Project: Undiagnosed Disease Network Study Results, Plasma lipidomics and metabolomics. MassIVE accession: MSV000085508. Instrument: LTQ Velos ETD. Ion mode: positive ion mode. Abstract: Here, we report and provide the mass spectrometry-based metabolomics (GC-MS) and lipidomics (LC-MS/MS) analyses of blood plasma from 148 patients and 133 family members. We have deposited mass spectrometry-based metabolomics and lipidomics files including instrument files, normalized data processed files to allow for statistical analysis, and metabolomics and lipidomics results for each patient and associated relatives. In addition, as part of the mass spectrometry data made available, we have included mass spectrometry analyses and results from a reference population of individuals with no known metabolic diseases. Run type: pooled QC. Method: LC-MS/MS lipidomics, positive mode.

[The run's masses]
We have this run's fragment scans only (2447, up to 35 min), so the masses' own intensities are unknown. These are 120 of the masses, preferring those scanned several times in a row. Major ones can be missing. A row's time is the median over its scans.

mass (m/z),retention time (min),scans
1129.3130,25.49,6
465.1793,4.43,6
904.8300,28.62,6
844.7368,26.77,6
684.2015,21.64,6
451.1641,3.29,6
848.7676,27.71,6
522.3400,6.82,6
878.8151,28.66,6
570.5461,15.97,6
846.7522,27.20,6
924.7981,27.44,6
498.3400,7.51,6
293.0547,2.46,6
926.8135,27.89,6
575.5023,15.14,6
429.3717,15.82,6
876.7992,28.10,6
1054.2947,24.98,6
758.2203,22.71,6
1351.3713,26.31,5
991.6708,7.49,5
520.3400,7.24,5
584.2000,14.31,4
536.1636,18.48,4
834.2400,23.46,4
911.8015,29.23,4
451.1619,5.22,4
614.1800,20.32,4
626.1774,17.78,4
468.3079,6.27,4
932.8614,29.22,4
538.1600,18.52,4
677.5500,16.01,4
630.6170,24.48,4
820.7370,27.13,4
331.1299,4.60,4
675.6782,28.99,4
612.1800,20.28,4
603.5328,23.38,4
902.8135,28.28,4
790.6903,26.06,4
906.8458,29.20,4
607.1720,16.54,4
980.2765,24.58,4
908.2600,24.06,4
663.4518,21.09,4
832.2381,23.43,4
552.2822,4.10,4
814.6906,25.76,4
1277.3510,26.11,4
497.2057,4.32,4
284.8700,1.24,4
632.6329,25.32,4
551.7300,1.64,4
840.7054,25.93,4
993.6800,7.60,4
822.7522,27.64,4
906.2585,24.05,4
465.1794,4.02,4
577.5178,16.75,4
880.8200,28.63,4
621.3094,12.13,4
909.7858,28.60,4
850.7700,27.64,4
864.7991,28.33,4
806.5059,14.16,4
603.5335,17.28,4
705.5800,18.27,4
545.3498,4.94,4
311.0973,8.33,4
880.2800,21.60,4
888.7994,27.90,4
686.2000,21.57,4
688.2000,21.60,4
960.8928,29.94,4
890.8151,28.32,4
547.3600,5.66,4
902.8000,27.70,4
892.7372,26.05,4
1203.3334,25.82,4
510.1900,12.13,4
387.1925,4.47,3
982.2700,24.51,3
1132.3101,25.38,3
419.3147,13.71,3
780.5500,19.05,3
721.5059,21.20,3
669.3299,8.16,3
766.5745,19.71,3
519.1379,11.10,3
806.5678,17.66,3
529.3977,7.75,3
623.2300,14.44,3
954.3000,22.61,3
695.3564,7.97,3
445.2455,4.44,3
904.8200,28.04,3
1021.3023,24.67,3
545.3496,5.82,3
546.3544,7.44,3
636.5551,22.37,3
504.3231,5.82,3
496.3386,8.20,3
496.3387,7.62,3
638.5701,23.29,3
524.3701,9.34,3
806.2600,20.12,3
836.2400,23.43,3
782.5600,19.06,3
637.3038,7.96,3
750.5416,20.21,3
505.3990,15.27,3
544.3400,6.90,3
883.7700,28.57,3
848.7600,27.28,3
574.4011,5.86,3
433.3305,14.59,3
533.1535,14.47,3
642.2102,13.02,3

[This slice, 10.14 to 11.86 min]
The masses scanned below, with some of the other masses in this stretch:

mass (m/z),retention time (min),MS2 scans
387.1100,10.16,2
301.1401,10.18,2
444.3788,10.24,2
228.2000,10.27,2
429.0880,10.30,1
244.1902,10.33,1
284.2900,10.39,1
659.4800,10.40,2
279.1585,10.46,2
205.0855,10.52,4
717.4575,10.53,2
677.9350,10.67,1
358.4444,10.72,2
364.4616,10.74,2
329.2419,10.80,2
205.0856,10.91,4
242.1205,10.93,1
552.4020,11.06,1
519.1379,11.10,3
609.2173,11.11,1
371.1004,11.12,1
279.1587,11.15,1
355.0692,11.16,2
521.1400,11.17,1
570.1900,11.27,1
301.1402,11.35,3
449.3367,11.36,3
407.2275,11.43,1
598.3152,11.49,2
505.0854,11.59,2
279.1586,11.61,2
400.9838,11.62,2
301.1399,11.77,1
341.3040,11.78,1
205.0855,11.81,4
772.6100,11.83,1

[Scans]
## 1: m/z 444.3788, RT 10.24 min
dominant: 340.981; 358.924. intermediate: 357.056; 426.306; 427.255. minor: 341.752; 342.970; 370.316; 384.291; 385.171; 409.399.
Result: Likely siloxane background ion. This scan alone may not settle the call. (p = 0.93)

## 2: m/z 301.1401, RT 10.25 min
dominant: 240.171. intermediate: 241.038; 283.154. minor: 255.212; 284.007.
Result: Composition C16H22NaO4+; not identified further. Another ion of the same compound would help confirm this.

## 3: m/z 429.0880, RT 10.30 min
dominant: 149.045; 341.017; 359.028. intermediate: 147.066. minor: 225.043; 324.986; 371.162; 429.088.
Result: Likely siloxane background ion. (p = 0.95)

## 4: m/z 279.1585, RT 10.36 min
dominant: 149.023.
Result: [M+H]+ of C16H22O4; a weak lead is Dibutyl phthalate, CCCCOC(=O)c1ccccc1C(=O)OCCCC or something close to it. (p = 0.52). Class: Benzene and substituted derivatives.
Peaks: 149.023 C8H5O3+

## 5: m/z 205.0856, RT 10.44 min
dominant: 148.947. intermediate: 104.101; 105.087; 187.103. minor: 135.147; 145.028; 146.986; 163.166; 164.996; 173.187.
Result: Best ion formula, uncertain: C12H13O3+. This scan alone may not settle the call. Much of the strong signal is not assigned to this ion.

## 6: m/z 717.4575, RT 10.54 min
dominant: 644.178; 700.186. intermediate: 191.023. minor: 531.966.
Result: Best ion formula, uncertain: C42H61N4O6+. This scan alone may not settle the call. Much of the strong signal is not assigned to this ion.

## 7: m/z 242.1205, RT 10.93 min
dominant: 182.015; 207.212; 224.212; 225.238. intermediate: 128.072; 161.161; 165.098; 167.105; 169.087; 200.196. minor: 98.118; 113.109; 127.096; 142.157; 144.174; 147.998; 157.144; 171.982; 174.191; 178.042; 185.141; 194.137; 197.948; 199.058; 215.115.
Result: Best ion formula, uncertain: C12H20NO2S+. This scan alone may not settle the call. Much of the strong signal is not assigned to this ion.

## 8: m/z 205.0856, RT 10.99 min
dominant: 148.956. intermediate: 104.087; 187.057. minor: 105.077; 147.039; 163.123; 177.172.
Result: Best ion formula, uncertain: C12H13O3+. This scan alone may not settle the call. Much of the strong signal is not assigned to this ion.

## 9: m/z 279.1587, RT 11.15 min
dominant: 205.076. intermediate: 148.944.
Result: Composition C16H23O4+; not identified further. This scan alone may not settle the call. Much of the strong signal is not assigned to this ion.

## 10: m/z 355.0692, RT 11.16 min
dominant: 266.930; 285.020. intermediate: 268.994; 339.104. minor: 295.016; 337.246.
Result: Likely siloxane background ion. This scan alone may not settle the call. (p = 0.93)

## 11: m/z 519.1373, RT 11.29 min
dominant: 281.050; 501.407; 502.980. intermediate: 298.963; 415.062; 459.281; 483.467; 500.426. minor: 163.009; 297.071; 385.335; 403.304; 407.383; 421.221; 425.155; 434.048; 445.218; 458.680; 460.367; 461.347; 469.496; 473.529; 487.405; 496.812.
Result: Likely siloxane background ion. This scan alone may not settle the call. (p = 0.93)

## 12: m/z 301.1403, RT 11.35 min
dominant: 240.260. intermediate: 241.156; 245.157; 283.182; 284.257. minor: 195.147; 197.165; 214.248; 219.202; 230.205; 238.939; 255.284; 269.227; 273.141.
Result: Best ion formula, uncertain: C16H22NaO4+.

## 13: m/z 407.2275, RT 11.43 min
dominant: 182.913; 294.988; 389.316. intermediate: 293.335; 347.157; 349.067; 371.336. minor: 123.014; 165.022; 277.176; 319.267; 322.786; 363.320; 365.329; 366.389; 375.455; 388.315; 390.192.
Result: Composition C20H39O4S2+; not identified further. This scan alone may not settle the call. Much of the strong signal is not assigned to this ion.

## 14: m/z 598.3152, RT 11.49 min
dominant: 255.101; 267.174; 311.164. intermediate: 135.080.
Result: Candidate ion formulas, none certain: C37H44NO6+ 0.61. The first would be C37H43NO6 as [M+H]+. Under C37H44NO6+: peaks explained: 311.164 C20H23O3+, 267.174 C19H23O+, 255.101 C16H15O3+, 135.080 C9H11O+. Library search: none.

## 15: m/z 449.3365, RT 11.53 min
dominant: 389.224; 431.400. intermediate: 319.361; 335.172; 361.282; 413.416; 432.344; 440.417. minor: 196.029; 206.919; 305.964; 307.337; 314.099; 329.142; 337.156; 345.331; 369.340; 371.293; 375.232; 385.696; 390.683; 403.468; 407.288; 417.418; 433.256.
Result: Best ion formula, uncertain: C26H45N2O4+. This scan alone may not settle the call. Much of the strong signal is not assigned to this ion.

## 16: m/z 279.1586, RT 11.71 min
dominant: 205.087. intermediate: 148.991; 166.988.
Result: Composition C16H23O4+; not identified further. This scan alone may not settle the call.

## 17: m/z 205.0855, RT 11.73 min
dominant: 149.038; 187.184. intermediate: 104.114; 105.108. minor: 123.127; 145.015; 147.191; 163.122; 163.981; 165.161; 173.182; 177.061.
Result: Best ion formula, uncertain: C12H13O3+.

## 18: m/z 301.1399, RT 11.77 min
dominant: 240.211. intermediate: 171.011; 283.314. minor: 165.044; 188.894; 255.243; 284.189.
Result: Composition C16H22NaO4+; not identified further. This scan alone may not settle the call.

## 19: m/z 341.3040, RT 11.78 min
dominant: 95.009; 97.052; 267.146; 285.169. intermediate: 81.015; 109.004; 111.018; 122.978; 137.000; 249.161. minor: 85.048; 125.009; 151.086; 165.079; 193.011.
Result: Best ion formula, uncertain: C21H41O3+. This scan alone may not settle the call. Much of the strong signal is not assigned to this ion.

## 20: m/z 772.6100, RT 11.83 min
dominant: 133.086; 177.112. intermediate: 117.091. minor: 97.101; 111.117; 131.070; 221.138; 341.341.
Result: [M+NH4]+ of C40H82O12; a weak lead is CCCCCCCCCCCCCCCCCCOCCOCCOCCOCCOCCOCCOCCOCCOCCOCCOCCO or something close to it. (p = 0.59).
Peaks: 341.341 C22H45O2+; 221.138 C10H21O5+; 177.112 C8H17O4+; 133.086 C6H13O3+; 131.070 C6H11O3+; 117.091 C6H13O2+; 111.117 C8H15+; 97.101 C7H13+

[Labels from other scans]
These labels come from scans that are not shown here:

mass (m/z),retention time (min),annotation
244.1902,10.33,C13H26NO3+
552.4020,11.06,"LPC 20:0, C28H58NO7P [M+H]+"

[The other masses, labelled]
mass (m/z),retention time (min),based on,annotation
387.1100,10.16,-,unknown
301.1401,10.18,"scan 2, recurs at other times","probably C16H22NaO4+ (perhaps background, or a peak's tail)"
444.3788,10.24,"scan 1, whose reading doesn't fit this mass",unknown
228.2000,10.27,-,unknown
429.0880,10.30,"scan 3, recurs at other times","probably a siloxane background ion (perhaps background, or a peak's tail)"
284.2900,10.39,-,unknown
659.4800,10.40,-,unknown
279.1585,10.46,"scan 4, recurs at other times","tentatively Dibutyl phthalate or an isomer, C16H22O4 [M+H]+, usually a lab contaminant (perhaps background, or a peak's tail)"
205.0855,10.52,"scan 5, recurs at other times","tentatively C12H13O3+ (the spectrum may be mixed) (perhaps background, or a peak's tail)"
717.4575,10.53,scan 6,tentatively C42H61N4O6+ (the spectrum may be mixed)
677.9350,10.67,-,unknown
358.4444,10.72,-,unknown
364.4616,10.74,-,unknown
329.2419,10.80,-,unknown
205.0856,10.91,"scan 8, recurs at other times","tentatively C12H13O3+ (the spectrum may be mixed) (perhaps background, or a peak's tail)"
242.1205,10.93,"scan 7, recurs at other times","tentatively C12H20NO2S+ (the spectrum may be mixed) (perhaps background, or a peak's tail)"
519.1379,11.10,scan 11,probably a siloxane background ion
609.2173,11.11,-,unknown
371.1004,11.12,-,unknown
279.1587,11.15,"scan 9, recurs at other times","probably C16H23O4+ (the spectrum may be mixed) (perhaps background, or a peak's tail)"
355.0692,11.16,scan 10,probably a siloxane background ion
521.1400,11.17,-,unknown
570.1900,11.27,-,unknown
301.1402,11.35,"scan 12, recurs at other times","tentatively C16H22NaO4+ (perhaps background, or a peak's tail)"
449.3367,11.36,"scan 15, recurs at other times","tentatively C26H45N2O4+ (the spectrum may be mixed) (perhaps background, or a peak's tail)"
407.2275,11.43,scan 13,probably C20H39O4S2+ (the spectrum may be mixed)
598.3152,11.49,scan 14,unknown
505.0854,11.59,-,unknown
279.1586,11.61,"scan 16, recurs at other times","probably C16H23O4+ (perhaps background, or a peak's tail)"
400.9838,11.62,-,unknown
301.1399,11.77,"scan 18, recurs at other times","probably C16H22NaO4+ (perhaps background, or a peak's tail)"
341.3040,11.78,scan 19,tentatively C21H41O3+ (the spectrum may be mixed)
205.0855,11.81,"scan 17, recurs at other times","tentatively C12H13O3+ (perhaps background, or a peak's tail)"
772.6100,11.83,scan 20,"tentatively CCCCCCCCCCCCCCCCCCOCCOCCOCCOCCOCCOCCOCCOCCOCCOCCOCCO or an isomer, C40H82O12 [M+NH4]+, usually a lab contaminant"